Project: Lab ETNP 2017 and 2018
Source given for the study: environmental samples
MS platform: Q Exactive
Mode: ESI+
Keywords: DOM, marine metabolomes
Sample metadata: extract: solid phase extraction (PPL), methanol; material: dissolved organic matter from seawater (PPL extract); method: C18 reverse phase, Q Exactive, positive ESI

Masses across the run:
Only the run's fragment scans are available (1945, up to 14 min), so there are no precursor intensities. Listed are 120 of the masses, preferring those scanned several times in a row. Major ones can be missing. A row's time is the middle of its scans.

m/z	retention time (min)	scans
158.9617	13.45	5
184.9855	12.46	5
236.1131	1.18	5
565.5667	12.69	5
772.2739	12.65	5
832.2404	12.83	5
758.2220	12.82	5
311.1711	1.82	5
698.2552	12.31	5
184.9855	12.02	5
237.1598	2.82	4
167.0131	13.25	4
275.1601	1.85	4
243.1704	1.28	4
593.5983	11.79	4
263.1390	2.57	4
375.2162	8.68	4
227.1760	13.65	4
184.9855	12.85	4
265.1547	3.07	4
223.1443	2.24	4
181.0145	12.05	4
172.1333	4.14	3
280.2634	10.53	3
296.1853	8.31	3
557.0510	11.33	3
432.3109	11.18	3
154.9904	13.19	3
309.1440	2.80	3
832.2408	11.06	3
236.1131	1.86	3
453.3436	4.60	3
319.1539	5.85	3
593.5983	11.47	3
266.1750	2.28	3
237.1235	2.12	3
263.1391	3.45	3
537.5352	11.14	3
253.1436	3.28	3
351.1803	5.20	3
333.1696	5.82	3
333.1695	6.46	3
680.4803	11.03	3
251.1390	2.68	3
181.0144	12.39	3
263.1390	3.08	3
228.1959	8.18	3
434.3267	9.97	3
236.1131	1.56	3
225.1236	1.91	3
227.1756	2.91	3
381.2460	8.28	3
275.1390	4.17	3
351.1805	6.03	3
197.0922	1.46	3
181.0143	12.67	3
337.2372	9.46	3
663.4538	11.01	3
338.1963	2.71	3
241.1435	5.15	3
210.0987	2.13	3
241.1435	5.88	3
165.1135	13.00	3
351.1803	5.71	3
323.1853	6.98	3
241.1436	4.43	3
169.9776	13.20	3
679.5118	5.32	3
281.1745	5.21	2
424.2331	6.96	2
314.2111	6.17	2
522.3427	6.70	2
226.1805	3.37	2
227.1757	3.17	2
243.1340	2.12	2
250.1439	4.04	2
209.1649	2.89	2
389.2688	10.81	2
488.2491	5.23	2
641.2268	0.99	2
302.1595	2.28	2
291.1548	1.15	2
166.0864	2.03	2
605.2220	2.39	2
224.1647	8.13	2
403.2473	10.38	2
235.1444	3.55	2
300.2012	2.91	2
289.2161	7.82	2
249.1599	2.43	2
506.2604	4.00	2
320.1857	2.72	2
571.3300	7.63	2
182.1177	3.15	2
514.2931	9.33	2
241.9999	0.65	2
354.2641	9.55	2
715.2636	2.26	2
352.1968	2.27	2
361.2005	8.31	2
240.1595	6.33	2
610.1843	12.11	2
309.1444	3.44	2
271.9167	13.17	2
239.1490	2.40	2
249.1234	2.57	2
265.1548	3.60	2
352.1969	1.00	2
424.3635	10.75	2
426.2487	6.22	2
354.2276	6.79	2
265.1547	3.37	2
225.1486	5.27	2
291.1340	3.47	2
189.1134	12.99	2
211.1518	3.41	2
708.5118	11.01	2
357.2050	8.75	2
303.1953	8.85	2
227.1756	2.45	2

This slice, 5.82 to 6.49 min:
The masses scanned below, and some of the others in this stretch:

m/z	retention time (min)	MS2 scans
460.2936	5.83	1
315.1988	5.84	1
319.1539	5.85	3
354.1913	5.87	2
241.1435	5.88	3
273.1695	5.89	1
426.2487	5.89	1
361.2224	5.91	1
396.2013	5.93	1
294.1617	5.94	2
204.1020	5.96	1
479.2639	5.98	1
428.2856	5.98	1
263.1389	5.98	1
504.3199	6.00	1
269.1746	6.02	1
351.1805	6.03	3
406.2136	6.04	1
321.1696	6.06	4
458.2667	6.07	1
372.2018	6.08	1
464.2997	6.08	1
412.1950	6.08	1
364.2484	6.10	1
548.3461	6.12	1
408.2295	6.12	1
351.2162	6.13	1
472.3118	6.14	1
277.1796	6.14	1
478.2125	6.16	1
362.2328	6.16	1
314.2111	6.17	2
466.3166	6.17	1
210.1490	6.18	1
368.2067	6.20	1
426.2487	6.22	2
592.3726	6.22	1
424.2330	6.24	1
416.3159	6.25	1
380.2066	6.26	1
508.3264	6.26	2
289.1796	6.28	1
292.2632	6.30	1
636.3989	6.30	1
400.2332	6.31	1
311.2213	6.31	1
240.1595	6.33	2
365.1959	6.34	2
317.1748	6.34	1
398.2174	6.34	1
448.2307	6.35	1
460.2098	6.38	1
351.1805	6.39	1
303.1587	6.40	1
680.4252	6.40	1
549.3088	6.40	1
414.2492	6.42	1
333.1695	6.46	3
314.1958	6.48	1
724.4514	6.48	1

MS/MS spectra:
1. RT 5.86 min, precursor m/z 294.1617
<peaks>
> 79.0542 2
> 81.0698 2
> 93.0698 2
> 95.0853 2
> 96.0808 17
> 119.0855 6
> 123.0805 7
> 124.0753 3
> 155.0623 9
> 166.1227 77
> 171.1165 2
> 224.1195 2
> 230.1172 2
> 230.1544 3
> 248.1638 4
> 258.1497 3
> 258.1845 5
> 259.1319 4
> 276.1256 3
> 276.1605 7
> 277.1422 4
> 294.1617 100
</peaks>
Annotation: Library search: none. Candidate ion formulas, none certain: C17H25ClNO+, score 0.11. By mass alone: 166.1227 C10H16NO+, 123.0805 C8H11O+, 119.0855 C9H11+, 96.0808 C6H10N+.

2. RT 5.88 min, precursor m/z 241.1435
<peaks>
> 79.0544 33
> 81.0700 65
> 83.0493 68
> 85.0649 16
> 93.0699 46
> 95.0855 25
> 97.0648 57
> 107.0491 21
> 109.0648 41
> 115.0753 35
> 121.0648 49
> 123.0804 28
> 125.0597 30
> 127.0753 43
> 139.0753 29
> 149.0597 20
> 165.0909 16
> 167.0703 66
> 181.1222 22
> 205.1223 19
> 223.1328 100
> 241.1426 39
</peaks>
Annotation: Ion C13H21O4+, likely [M+H]+ of C13H20O4; structure open. Confidence 0.86.
Fragment ions: 79.0544 = C6H7+ loss of C7H14O4; 81.0700 = C6H9+ loss of C7H12O4; 83.0493 = C5H7O+ loss of C8H14O3; 85.0649 = C5H9O+ loss of C8H12O3; 93.0699 = C7H9+ loss of C6H12O4; 95.0855 = C7H11+ loss of C6H10O4; 97.0648 = C6H9O+ loss of C7H12O3; 107.0491 = C7H7O+ loss of C6H14O3; 109.0648 = C7H9O+ loss of C6H12O3; 115.0753 = C6H11O2+ loss of C7H10O2; 121.0648 = C8H9O+ loss of C5H12O3; 123.0804 = C8H11O+ loss of C5H10O3; 125.0597 = C7H9O2+ loss of C6H12O2; 127.0753 = C7H11O2+ loss of C6H10O2; 139.0753 = C8H11O2+ loss of C5H10O2; 165.0909 = C10H13O2+ loss of C3H8O2; 167.0703 = C9H11O3+ loss of C4H10O; 181.1222 = C11H17O2+ loss of C2H4O2; 205.1223 = C13H17O2+ loss of 2 H2O; 223.1328 = C13H19O3+ loss of H2O; 241.1426 = precursor

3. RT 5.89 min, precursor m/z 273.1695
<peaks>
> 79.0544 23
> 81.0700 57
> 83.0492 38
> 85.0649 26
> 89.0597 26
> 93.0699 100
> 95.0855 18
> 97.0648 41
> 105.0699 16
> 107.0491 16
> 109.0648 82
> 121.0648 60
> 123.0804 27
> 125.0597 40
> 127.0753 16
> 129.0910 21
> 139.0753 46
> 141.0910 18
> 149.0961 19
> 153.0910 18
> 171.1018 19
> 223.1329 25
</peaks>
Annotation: Ion C14H25O5+, likely [M+H]+ of C14H24O5; structure open. Confidence 0.86.
Fragment ions: 79.0544 = C6H7+ loss of C8H18O5; 81.0700 = C6H9+ loss of C8H16O5; 83.0492 = C5H7O+ loss of C9H18O4; 85.0649 = C5H9O+ loss of C9H16O4; 89.0597 = C4H9O2+ loss of C10H16O3; 93.0699 = C7H9+ loss of C7H16O5; 95.0855 = C7H11+ loss of C7H14O5; 97.0648 = C6H9O+ loss of C8H16O4; 105.0699 = C8H9+; 107.0491 = C7H7O+; 109.0648 = C7H9O+ loss of C7H16O4; 121.0648 = C8H9O+; 123.0804 = C8H11O+ loss of C6H14O4; 125.0597 = C7H9O2+ loss of C7H16O3; 127.0753 = C7H11O2+ loss of C7H14O3; 129.0910 = C7H13O2+ loss of C7H12O3; 139.0753 = C8H11O2+ loss of C6H14O3; 141.0910 = C8H13O2+ loss of C6H12O3; 149.0961 = C10H13O+; 153.0910 = C9H13O2+ loss of C5H12O3; 171.1018 = C9H15O3+ loss of C5H10O2; 223.1329 = C13H19O3+

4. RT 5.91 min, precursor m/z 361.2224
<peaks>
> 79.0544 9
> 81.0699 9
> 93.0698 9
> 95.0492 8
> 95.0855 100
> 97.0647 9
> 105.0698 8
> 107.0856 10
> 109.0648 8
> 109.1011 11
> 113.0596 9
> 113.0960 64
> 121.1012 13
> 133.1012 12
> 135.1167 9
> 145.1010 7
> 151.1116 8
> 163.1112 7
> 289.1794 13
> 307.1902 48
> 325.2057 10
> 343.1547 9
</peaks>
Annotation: Ion C18H33O7+, likely [M+H]+ of C18H32O7; structure open. Confidence 0.85.
Fragment ions: 79.0544 = C6H7+; 81.0699 = C6H9+; 93.0698 = C7H9+; 95.0492 = C6H7O+; 95.0855 = C7H11+; 97.0647 = C6H9O+; 105.0698 = C8H9+; 107.0856 = C8H11+; 109.0648 = C7H9O+; 109.1011 = C8H13+; 113.0596 = C6H9O2+; 113.0960 = C7H13O+; 135.1167 = C10H15+; 151.1116 = C10H15O+; 163.1112 = C11H15O+; 289.1794 = C18H25O3+; 307.1902 = C18H27O4+ loss of 3 H2O

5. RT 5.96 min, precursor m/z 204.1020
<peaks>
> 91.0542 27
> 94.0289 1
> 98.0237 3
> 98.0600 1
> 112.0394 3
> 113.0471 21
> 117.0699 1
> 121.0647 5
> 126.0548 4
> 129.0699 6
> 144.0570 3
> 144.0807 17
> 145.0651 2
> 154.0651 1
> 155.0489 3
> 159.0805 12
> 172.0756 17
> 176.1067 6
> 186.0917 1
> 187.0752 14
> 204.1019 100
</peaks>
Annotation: The ion is C12H14NO2+. Confidence 1.00.
Fragment ions: 91.0542 = C7H7+ loss of C5H7NO2; 98.0237 = C4H4NO2+ loss of C8H10; 98.0600 = C5H8NO+ loss of C7H6O; 112.0394 = C5H6NO2+ loss of C7H8; 117.0699 = C9H9+ loss of C3H5NO2; 121.0647 = C8H9O+ loss of C4H5NO; 126.0548 = C6H8NO2+ loss of C6H6; 129.0699 = C10H9+ loss of C2H5NO2; 144.0570 = C10H8O+•; 144.0807 = C10H10N+ loss of C2H4O2; 145.0651 = C10H9O+ loss of C2H5NO; 154.0651 = C11H8N+; 155.0489 = C11H7O+; 159.0805 = C11H11O+ loss of CH3NO; 172.0756 = C11H10NO+ loss of CH4O; 176.1067 = C11H14NO+ loss of CO; 187.0752 = C12H11O2+ loss of NH3; 204.1019 = precursor

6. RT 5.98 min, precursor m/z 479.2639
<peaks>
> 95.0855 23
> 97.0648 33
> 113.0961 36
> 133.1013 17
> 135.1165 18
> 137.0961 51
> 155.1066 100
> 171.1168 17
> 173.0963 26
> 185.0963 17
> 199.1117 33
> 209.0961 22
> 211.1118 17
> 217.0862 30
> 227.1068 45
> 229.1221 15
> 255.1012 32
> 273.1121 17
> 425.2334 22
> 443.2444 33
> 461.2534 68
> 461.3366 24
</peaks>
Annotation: The ion is C26H39O8+. Confidence 0.99.
Fragment ions: 95.0855 = C7H11+; 97.0648 = C6H9O+; 113.0961 = C7H13O+; 135.1165 = C10H15+; 137.0961 = C9H13O+; 155.1066 = C9H15O2+; 171.1168 = C13H15+; 173.0963 = C12H13O+; 185.0963 = C13H13O+; 199.1117 = C14H15O+; 209.0961 = C15H13O+; 211.1118 = C15H15O+; 217.0862 = C13H13O3+; 227.1068 = C15H15O2+; 229.1221 = C15H17O2+; 255.1012 = C16H15O3+; 273.1121 = C16H17O4+; 425.2334 = C26H33O5+ loss of 3 H2O; 443.2444 = C26H35O6+ loss of 2 H2O; 461.2534 = C26H37O7+ loss of H2O

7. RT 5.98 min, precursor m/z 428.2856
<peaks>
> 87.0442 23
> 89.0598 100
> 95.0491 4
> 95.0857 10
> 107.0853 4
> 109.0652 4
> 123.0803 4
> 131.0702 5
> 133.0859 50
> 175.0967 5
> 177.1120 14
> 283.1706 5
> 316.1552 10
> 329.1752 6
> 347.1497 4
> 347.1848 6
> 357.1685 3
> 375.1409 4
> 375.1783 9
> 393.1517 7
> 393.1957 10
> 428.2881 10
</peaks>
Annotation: Ion formula probably C19H42NO9+. Confidence 0.67.
Fragment ions: 87.0442 = C4H7O2+; 89.0598 = C4H9O2+; 95.0491 = C6H7O+; 95.0857 = C7H11+; 107.0853 = C8H11+; 109.0652 = C7H9O+; 123.0803 = C8H11O+; 131.0702 = C6H11O3+; 175.0967 = C8H15O4+; 177.1120 = C8H17O4+; 428.2881 = precursor
Possible structures for C19H38O9 [M+NH4]+ (probability): C=CCOCCOCCOCCOCCOCCOCCOCCOCCO 22%; something else 78%

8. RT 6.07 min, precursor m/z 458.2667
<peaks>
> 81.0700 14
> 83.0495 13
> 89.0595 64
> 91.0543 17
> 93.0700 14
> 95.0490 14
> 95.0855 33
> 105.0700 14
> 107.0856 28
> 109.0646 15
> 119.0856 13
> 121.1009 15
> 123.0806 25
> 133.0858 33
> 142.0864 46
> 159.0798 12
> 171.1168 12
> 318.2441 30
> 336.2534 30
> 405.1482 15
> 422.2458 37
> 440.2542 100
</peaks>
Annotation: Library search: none. Candidate ion formulas, none certain: C23H41NO6P+, score 0.85; C25H36N3O5+, score 0.11. Top candidate: [M+H]+ of C23H40NO6P. Under C23H41NO6P+: assigned product ions: 440.2542 C23H39NO5P+, 422.2458 C23H37NO4P+, 336.2534 C20H34NO3+, 318.2441 C20H32NO2+, 171.1168 C13H15+, 159.0798 C11H11O+, 142.0864 C7H12NO2+, 123.0806 C8H11O+, 119.0856 C9H11+, 109.0646 C7H9O+, 107.0856 C8H11+, 105.0700 C8H9+, 95.0855 C7H11+, 95.0490 C6H7O+, 93.0700 C7H9+, 91.0543 C7H7+, 83.0495 C5H7O+, 81.0700 C6H9+. Neutral losses: 2 H2O to 422.2458.

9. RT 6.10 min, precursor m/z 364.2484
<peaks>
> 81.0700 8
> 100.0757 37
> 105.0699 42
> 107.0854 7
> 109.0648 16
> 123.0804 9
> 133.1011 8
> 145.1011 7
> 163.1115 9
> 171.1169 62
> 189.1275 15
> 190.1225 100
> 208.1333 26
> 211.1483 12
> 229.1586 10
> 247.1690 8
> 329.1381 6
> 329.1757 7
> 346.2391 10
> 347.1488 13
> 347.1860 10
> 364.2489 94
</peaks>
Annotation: The ion is C21H34NO4+. Confidence 1.00.
Fragment ions: 81.0700 = C6H9+; 100.0757 = C5H10NO+; 105.0699 = C8H9+; 107.0854 = C8H11+; 109.0648 = C7H9O+; 123.0804 = C8H11O+; 163.1115 = C11H15O+; 171.1169 = C13H15+ loss of C8H19NO4; 189.1275 = C13H17O+ loss of C8H17NO3; 190.1225 = C12H16NO+ loss of C9H18O3; 208.1333 = C12H18NO2+ loss of C9H16O2; 229.1586 = C16H21O+ loss of C5H13NO3; 247.1690 = C16H23O2+ loss of C5H11NO2; 346.2391 = C21H32NO3+ loss of H2O; 364.2489 = precursor

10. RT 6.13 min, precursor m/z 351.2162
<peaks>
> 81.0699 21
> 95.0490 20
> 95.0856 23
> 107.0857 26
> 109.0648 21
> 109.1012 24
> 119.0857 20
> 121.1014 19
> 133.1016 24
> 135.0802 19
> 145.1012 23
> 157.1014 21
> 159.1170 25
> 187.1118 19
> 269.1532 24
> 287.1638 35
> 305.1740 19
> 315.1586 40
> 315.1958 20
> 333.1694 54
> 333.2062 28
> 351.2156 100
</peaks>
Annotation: The ion is C20H31O5+. Confidence 1.00.
Fragment ions: 81.0699 = C6H9+; 95.0490 = C6H7O+; 95.0856 = C7H11+; 107.0857 = C8H11+; 109.0648 = C7H9O+; 109.1012 = C8H13+; 119.0857 = C9H11+; 135.0802 = C9H11O+; 157.1014 = C12H13+ loss of C8H18O5; 187.1118 = C13H15O+ loss of C7H16O4; 269.1532 = C18H21O2+; 287.1638 = C18H23O3+; 305.1740 = C18H25O4+ loss of C2H6O; 315.1958 = C20H27O3+ loss of 2 H2O; 333.2062 = C20H29O4+ loss of H2O; 351.2156 = precursor

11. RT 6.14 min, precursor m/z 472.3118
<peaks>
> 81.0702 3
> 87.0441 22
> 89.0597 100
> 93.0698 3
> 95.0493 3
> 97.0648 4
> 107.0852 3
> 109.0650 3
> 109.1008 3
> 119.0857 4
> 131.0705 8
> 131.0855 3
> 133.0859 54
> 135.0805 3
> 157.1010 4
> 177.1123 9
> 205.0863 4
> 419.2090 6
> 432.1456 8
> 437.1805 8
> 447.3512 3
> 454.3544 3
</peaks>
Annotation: Ion C21H46NO10+, likely [M+NH4]+ of C21H42O10; structure open. Confidence 0.86.
Fragment ions: 87.0441 = C4H7O2+; 89.0597 = C4H9O2+; 131.0705 = C6H11O3+; 157.1010 = C12H13+; 177.1123 = C8H17O4+
Possible structures for C21H42O10 [M+NH4]+ (probability): C=C(C)OCCOCCOCCOCCOCCOCCOCCOCCOCCO (in silico) 8%; CC1(C)OCCOCCOCCOCCOCCOCCOCCOCCOCCO1 (in silico) 4%; something else 88%

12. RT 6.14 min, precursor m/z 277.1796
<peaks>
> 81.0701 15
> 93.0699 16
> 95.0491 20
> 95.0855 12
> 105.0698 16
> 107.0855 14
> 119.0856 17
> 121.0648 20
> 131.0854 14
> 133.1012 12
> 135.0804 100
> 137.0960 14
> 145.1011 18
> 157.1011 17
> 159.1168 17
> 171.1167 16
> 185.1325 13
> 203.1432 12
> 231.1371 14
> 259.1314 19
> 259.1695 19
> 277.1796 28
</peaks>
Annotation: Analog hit: Rupestonic acid | C=C(C(=O)O)C1CCC(C)C2CC(=O)C(C)=C2C1 | [M+H]+ | delta +28.0313 | +C2H4. That gives C17H24O3 ([M+H]+). The scaffold is a hypothesis.
Fragment ions: 81.0701 = C6H9+ loss of C11H16O3; 93.0699 = C7H9+ loss of C10H16O3; 95.0491 = C6H7O+ loss of C11H18O2; 95.0855 = C7H11+ loss of C10H14O3; 105.0698 = C8H9+ loss of C9H16O3; 107.0855 = C8H11+ loss of C9H14O3; 119.0856 = C9H11+ loss of C8H14O3; 121.0648 = C8H9O+ loss of C9H16O2; 131.0854 = C10H11+ loss of C7H14O3; 135.0804 = C9H11O+ loss of C8H14O2; 137.0960 = C9H13O+ loss of C8H12O2; 157.1011 = C12H13+ loss of C5H12O3; 171.1167 = C13H15+ loss of C4H10O3; 185.1325 = C14H17+ loss of C3H8O3; 203.1432 = C14H19O+ loss of C3H6O2; 231.1371 = C15H19O2+ loss of C2H6O; 259.1695 = C17H23O2+ loss of H2O; 277.1796 = precursor

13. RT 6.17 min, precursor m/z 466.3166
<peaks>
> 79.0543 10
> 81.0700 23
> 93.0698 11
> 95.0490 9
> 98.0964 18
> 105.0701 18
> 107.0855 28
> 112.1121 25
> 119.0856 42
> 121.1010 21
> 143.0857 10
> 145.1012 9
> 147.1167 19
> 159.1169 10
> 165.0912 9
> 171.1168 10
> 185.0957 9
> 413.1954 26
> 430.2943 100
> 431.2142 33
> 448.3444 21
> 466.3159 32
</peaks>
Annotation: Ion C26H44NO6+, likely [M+H]+ of C26H43NO6; structure open. Confidence 0.77.
Fragment ions: 79.0543 = C6H7+; 81.0700 = C6H9+; 93.0698 = C7H9+; 95.0490 = C6H7O+; 98.0964 = C6H12N+; 105.0701 = C8H9+; 107.0855 = C8H11+; 112.1121 = C7H14N+; 119.0856 = C9H11+; 143.0857 = C11H11+; 147.1167 = C11H15+; 165.0912 = C10H13O2+; 171.1168 = C13H15+; 185.0957 = C13H13O+; 430.2943 = C26H40NO4+ loss of 2 H2O; 466.3159 = precursor
Possible structures for C26H43NO6 [M+H]+ (probability): CC(CCC(=O)NCC(=O)O)C1CCC2C3(O)CCC4CC(O)CCC4(C)C3CC(O)C12C 20%; CC(CCC(=O)NCC(=O)O)C1CCC2C3CC(O)C4CC(O)CCC4(C)C3CC(O)C12C 6%; CC12CCC3C(CCC4CCC(O)C(O)C43C)C1CCC2C(CO)CCC(=O)NCC(=O)O 3%; CC(CCC(=O)NCC(=O)O)C1CCC2C3CC(O)C4(O)CC(O)CCC4(C)C3CCC12C 3%; something else 68%

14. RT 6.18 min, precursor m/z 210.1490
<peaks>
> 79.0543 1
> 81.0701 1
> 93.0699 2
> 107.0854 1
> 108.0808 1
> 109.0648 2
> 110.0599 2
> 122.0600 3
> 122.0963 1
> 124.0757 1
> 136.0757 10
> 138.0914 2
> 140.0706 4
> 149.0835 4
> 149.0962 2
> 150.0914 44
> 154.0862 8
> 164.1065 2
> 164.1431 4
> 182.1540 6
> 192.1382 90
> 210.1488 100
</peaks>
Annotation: Ion C12H20NO2+, likely [M+H]+ of C12H19NO2; structure open. Confidence 0.97.
Fragment ions: 136.0757 = C8H10NO+ loss of C4H10O; 150.0914 = C9H12NO+ loss of C3H8O; 154.0862 = C8H12NO2+ loss of C4H8; 164.1431 = C11H18N+ loss of CH2O2; 182.1540 = C11H20NO+ loss of CO; 192.1382 = C12H18NO+ loss of H2O; 210.1488 = precursor

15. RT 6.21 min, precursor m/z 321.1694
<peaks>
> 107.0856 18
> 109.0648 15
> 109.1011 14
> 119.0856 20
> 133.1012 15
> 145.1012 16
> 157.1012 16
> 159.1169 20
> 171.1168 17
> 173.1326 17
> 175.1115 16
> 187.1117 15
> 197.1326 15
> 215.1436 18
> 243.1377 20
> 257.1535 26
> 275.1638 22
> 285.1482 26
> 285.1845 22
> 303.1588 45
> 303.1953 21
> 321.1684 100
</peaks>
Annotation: Ion C18H25O5+, likely [M+H]+ of C18H24O5; structure open. Confidence 0.89.
Fragment ions: 107.0856 = C8H11+; 109.0648 = C7H9O+; 109.1011 = C8H13+; 119.0856 = C9H11+; 157.1012 = C12H13+ loss of C6H12O5; 171.1168 = C13H15+ loss of C5H10O5; 173.1326 = C13H17+ loss of C5H8O5; 175.1115 = C12H15O+ loss of C6H10O4; 187.1117 = C13H15O+ loss of C5H10O4; 197.1326 = C15H17+ loss of C3H8O5; 215.1436 = C15H19O+ loss of C3H6O4; 243.1377 = C16H19O2+ loss of C2H6O3; 257.1535 = C17H21O2+ loss of CH2O2 + H2O; 275.1638 = C17H23O3+ loss of CH2O2; 285.1482 = C18H21O3+ loss of 2 H2O; 303.1588 = C18H23O4+ loss of H2O; 321.1684 = precursor

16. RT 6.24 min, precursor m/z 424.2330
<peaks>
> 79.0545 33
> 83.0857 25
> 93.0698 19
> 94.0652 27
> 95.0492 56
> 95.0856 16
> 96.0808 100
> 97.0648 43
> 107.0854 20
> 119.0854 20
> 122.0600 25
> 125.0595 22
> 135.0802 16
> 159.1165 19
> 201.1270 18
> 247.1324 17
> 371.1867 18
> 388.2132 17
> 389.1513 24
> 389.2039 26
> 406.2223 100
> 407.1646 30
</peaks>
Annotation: The ion is C22H34NO7+. Confidence 0.99.
Fragment ions: 79.0545 = C6H7+; 83.0857 = C6H11+; 93.0698 = C7H9+; 94.0652 = C6H8N+; 95.0492 = C6H7O+; 95.0856 = C7H11+; 96.0808 = C6H10N+; 97.0648 = C6H9O+; 107.0854 = C8H11+; 119.0854 = C9H11+; 122.0600 = C7H8NO+; 125.0595 = C7H9O2+; 135.0802 = C9H11O+; 201.1270 = C14H17O+; 247.1324 = C15H19O3+ loss of C7H15NO4; 371.1867 = C22H27O5+ loss of 2 H2O + NH3; 388.2132 = C22H30NO5+ loss of 2 H2O; 406.2223 = C22H32NO6+ loss of H2O

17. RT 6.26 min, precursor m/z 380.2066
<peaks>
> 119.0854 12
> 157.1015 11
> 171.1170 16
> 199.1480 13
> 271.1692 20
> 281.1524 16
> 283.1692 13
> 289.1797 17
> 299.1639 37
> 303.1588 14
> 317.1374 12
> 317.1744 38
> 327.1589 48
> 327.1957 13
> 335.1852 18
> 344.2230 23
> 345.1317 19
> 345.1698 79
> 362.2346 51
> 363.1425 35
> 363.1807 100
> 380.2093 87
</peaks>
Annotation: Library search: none. Formula: undetermined. Neutral losses: NH3 to 363.1807, H2O + NH3 to 345.1698, CH3NO to 335.1852. By mass alone: 171.1170 C13H15+, 157.1015 C12H13+, 119.0854 C9H11+.

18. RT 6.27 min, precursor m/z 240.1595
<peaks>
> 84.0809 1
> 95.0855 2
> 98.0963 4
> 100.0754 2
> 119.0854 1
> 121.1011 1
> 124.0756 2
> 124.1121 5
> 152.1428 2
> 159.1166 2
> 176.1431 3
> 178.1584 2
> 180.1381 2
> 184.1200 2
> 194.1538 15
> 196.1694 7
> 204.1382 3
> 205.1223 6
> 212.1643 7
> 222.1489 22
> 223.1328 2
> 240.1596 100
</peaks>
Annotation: The ion is C13H22NO3+. Confidence 1.00.
Fragment ions: 84.0809 = C5H10N+ loss of C8H12O3; 95.0855 = C7H11+ loss of C6H11NO3; 98.0963 = C6H12N+ loss of C7H10O3; 100.0754 = C5H10NO+ loss of C8H12O2; 119.0854 = C9H11+ loss of C4H11NO3; 124.0756 = C7H10NO+ loss of C6H12O2; 124.1121 = C8H14N+ loss of C5H8O3; 152.1428 = C10H18N+ loss of C3H4O3; 176.1431 = C12H18N+ loss of CH2O2 + H2O; 178.1584 = C12H20N+ loss of CH2O3; 180.1381 = C11H18NO+ loss of C2H4O2; 194.1538 = C12H20NO+ loss of CH2O2; 196.1694 = C12H22NO+ loss of CO2; 204.1382 = C13H18NO+ loss of 2 H2O; 205.1223 = C13H17O2+ loss of H2O + NH3; 212.1643 = C12H22NO2+ loss of CO; 222.1489 = C13H20NO2+ loss of H2O; 223.1328 = C13H19O3+ loss of NH3; 240.1596 = precursor

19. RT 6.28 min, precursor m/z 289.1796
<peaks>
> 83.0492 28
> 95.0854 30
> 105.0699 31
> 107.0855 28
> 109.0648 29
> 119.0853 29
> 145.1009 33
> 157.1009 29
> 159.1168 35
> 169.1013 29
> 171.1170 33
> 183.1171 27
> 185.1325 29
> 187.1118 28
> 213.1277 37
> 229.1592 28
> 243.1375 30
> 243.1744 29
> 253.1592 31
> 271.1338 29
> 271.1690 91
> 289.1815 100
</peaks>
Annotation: The ion is C18H25O3+. Confidence 0.99.
Fragment ions: 83.0492 = C5H7O+; 95.0854 = C7H11+ loss of C11H14O3; 105.0699 = C8H9+ loss of C10H16O3; 107.0855 = C8H11+ loss of C10H14O3; 109.0648 = C7H9O+ loss of C11H16O2; 119.0853 = C9H11+ loss of C9H14O3; 157.1009 = C12H13+ loss of C6H12O3; 169.1013 = C13H13+ loss of C5H12O3; 171.1170 = C13H15+ loss of C5H10O3; 183.1171 = C14H15+ loss of C4H10O3; 185.1325 = C14H17+ loss of C4H8O3; 187.1118 = C13H15O+ loss of C5H10O2; 213.1277 = C15H17O+ loss of C3H8O2; 229.1592 = C16H21O+ loss of C2H4O2; 243.1375 = C16H19O2+ loss of C2H6O; 243.1744 = C17H23O+ loss of CH2O2; 253.1592 = C18H21O+ loss of 2 H2O; 271.1690 = C18H23O2+ loss of H2O; 289.1815 = precursor

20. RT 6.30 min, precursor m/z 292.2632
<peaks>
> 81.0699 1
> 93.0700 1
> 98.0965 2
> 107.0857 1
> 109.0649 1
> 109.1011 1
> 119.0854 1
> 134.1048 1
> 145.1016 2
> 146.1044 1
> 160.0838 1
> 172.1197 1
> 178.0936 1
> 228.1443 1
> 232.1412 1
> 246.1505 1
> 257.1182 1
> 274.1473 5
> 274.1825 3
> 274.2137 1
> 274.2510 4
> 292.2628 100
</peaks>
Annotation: Ion formula probably C19H34NO+.

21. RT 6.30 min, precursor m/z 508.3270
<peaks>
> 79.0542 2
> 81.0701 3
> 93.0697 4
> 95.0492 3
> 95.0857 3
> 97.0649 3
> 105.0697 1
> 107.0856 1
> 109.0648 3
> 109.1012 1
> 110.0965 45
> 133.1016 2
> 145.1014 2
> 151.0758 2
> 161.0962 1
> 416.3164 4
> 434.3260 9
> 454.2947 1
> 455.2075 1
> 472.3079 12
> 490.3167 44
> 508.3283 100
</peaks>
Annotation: The ion is C28H46NO7+. Confidence 1.00.
Fragment ions: 81.0701 = C6H9+; 93.0697 = C7H9+; 95.0492 = C6H7O+; 95.0857 = C7H11+; 97.0649 = C6H9O+; 109.0648 = C7H9O+; 110.0965 = C7H12N+; 416.3164 = C26H42NO3+ loss of C2H4O4; 434.3260 = C26H44NO4+ loss of C2H2O3; 490.3167 = C28H44NO6+ loss of H2O; 508.3283 = precursor

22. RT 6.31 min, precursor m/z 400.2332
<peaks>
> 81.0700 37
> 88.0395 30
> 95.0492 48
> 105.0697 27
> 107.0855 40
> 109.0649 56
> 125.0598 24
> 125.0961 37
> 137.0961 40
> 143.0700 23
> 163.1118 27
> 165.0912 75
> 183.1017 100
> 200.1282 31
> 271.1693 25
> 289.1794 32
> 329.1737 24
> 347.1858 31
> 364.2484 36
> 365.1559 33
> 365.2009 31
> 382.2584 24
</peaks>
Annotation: The ion is C20H34NO7+. Confidence 0.97.
Fragment ions: 81.0700 = C6H9+; 95.0492 = C6H7O+; 105.0697 = C8H9+; 107.0855 = C8H11+; 109.0649 = C7H9O+; 125.0598 = C7H9O2+; 125.0961 = C8H13O+; 137.0961 = C9H13O+; 143.0700 = C7H11O3+; 163.1118 = C11H15O+; 165.0912 = C10H13O2+; 183.1017 = C10H15O3+; 200.1282 = C10H18NO3+; 271.1693 = C18H23O2+; 289.1794 = C18H25O3+; 329.1737 = C20H25O4+; 347.1858 = C20H27O5+ loss of 2 H2O + NH3

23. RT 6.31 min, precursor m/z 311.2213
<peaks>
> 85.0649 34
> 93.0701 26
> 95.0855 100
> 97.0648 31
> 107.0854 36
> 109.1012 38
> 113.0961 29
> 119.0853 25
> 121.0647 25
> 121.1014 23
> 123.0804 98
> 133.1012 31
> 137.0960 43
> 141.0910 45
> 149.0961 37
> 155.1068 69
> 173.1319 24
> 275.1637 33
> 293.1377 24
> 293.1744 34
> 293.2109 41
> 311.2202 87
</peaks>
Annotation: The ion is C18H31O4+. Confidence 0.99.
Fragment ions: 85.0649 = C5H9O+; 93.0701 = C7H9+; 95.0855 = C7H11+; 97.0648 = C6H9O+; 107.0854 = C8H11+; 109.1012 = C8H13+; 113.0961 = C7H13O+ loss of C11H18O3; 119.0853 = C9H11+ loss of C9H20O4; 121.0647 = C8H9O+ loss of C10H22O3; 123.0804 = C8H11O+ loss of C10H20O3; 137.0960 = C9H13O+ loss of C9H18O3; 141.0910 = C8H13O2+ loss of C10H18O2; 149.0961 = C10H13O+ loss of C8H18O3; 155.1068 = C9H15O2+ loss of C9H16O2; 293.2109 = C18H29O3+ loss of H2O; 311.2202 = precursor

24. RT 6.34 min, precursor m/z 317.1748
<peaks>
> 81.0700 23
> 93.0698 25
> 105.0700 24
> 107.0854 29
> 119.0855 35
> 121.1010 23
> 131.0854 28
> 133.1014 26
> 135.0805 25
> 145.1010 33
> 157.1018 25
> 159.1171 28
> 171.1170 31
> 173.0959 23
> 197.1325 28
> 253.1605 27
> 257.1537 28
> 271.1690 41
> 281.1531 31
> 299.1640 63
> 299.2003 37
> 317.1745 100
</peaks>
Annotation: The ion is C19H25O4+. Confidence 1.00.
Fragment ions: 81.0700 = C6H9+; 93.0698 = C7H9+; 105.0700 = C8H9+; 107.0854 = C8H11+; 119.0855 = C9H11+ loss of C10H14O4; 131.0854 = C10H11+ loss of C9H14O4; 135.0805 = C9H11O+ loss of C10H14O3; 157.1018 = C12H13+ loss of C7H12O4; 171.1170 = C13H15+ loss of C6H10O4; 173.0959 = C12H13O+ loss of C7H12O3; 197.1325 = C15H17+ loss of C4H8O4; 257.1537 = C17H21O2+ loss of C2H4O2; 271.1690 = C18H23O2+ loss of CH2O2; 281.1531 = C19H21O2+ loss of 2 H2O; 299.1640 = C19H23O3+ loss of H2O; 317.1745 = precursor

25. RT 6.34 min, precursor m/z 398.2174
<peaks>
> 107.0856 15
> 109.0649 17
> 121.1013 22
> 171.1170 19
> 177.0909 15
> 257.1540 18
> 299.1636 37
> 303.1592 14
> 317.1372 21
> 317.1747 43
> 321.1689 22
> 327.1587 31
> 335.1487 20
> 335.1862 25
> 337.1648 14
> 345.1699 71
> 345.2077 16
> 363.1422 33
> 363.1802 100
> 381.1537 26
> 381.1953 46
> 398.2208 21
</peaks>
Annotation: Ion C20H32NO7+, likely [M+NH4]+ of C20H28O7; structure open. Confidence 0.93.
Fragment ions: 107.0856 = C8H11+; 109.0649 = C7H9O+; 171.1170 = C13H15+; 177.0909 = C11H13O2+; 257.1540 = C17H21O2+; 299.1636 = C19H23O3+; 303.1592 = C18H23O4+; 317.1372 = C18H21O5+; 317.1747 = C19H25O4+; 321.1689 = C18H25O5+ loss of C2H7NO2; 327.1587 = C20H23O4+; 335.1487 = C18H23O6+; 335.1862 = C19H27O5+ loss of CH5NO2; 337.1648 = C18H25O6+ loss of C2H7NO; 345.1699 = C20H25O5+ loss of 2 H2O + NH3; 363.1802 = C20H27O6+ loss of H2O + NH3; 398.2208 = precursor

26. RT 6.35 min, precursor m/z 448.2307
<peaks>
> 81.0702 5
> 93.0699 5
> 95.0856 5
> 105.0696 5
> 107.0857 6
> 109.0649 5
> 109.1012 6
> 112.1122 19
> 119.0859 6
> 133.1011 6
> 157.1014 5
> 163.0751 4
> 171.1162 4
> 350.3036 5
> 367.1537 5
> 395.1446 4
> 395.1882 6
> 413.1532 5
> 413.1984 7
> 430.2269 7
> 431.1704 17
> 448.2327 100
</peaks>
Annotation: The ion is C22H35NNaO7+. Another ion of the same compound would help confirm this. Confidence 0.91.
Fragment ions: 81.0702 = C6H9+; 93.0699 = C7H9+; 95.0856 = C7H11+; 105.0696 = C8H9+; 107.0857 = C8H11+; 109.0649 = C7H9O+; 109.1012 = C8H13+; 112.1122 = C7H14N+; 119.0859 = C9H11+; 157.1014 = C12H13+; 163.0751 = C10H11O2+; 171.1162 = C13H15+; 448.2327 = precursor

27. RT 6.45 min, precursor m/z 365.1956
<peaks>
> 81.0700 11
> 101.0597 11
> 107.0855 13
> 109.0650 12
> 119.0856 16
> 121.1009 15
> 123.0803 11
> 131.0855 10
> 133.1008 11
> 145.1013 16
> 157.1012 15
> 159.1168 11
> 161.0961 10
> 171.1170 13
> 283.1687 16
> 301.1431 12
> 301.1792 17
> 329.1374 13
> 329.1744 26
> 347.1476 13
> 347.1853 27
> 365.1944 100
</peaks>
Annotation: Ion C20H29O6+, likely [M+H]+ of C20H28O6; structure open. Confidence 0.83.
Fragment ions: 81.0700 = C6H9+; 101.0597 = C5H9O2+; 107.0855 = C8H11+; 109.0650 = C7H9O+; 119.0856 = C9H11+; 123.0803 = C8H11O+; 131.0855 = C10H11+; 157.1012 = C12H13+; 161.0961 = C11H13O+; 171.1170 = C13H15+ loss of C7H14O6; 283.1687 = C19H23O2+; 301.1431 = C18H21O4+; 301.1792 = C19H25O3+ loss of CH2O2 + H2O; 329.1744 = C20H25O4+ loss of 2 H2O; 347.1853 = C20H27O5+ loss of H2O; 365.1944 = precursor

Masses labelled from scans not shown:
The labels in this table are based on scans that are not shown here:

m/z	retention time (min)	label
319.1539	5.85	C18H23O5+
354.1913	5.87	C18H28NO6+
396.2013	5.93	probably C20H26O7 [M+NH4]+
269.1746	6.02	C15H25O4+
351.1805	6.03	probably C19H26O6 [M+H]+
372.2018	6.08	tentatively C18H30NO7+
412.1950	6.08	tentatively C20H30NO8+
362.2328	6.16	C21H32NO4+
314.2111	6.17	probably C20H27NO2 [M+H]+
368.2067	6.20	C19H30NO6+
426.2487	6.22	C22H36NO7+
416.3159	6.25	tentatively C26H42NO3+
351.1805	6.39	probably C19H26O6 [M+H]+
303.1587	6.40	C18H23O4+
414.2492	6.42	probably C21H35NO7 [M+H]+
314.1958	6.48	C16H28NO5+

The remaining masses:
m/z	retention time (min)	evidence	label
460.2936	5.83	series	likely an ethoxylated polymer, in a series with steps of C2H4O
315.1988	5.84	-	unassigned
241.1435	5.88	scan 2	probably C13H20O4 [M+H]+
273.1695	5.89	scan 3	probably C14H24O5 [M+H]+
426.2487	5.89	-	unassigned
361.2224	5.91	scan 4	probably C18H32O7 [M+H]+
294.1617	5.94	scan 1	unassigned
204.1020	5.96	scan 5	C12H14NO2+
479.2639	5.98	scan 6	C26H39O8+
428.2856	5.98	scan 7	tentatively C19H42NO9+
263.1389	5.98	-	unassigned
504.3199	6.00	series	likely an ethoxylated polymer, in a series with steps of C2H4O
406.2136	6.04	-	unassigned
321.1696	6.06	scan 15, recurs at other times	probably C18H24O5 [M+H]+ (perhaps background, or a peak's tail)
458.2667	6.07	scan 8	unassigned
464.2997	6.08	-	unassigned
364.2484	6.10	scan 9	C21H34NO4+
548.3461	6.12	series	likely an ethoxylated polymer, in a series with steps of C2H4O
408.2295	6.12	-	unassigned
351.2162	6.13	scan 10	C20H31O5+
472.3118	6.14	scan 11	probably C21H42O10 [M+NH4]+
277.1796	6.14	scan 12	probably C17H24O3 [M+H]+
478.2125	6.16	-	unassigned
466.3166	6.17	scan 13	probably C26H43NO6 [M+H]+
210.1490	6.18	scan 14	probably C12H19NO2 [M+H]+
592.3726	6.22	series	likely an ethoxylated polymer, in a series with steps of C2H4O
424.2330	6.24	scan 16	C22H34NO7+
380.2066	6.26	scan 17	unassigned
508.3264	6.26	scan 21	C28H46NO7+
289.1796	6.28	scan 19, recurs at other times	C18H25O3+ (perhaps background, or a peak's tail)
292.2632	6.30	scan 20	tentatively C19H34NO+
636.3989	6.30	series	likely an ethoxylated polymer, in a series with steps of C2H4O
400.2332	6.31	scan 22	C20H34NO7+
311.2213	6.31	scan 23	C18H31O4+
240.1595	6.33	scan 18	C13H22NO3+
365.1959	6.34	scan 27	probably C20H28O6 [M+H]+
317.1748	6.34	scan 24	C19H25O4+
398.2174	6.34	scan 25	probably C20H28O7 [M+NH4]+
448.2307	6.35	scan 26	probably C22H35NNaO7+
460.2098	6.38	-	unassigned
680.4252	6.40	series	likely an ethoxylated polymer, in a series with steps of C2H4O
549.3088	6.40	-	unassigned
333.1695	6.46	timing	probably [M+H-H2O]+ of the molecule that gives 351.1805 (C19H26O6)
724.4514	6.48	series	likely an ethoxylated polymer, in a series with steps of C2H4O

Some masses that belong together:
- At 6.39 min, 2 masses probably come from one molecule, C19H26O6: 351.1805 [M+H]+ and 333.1695 [M+H-H2O]+.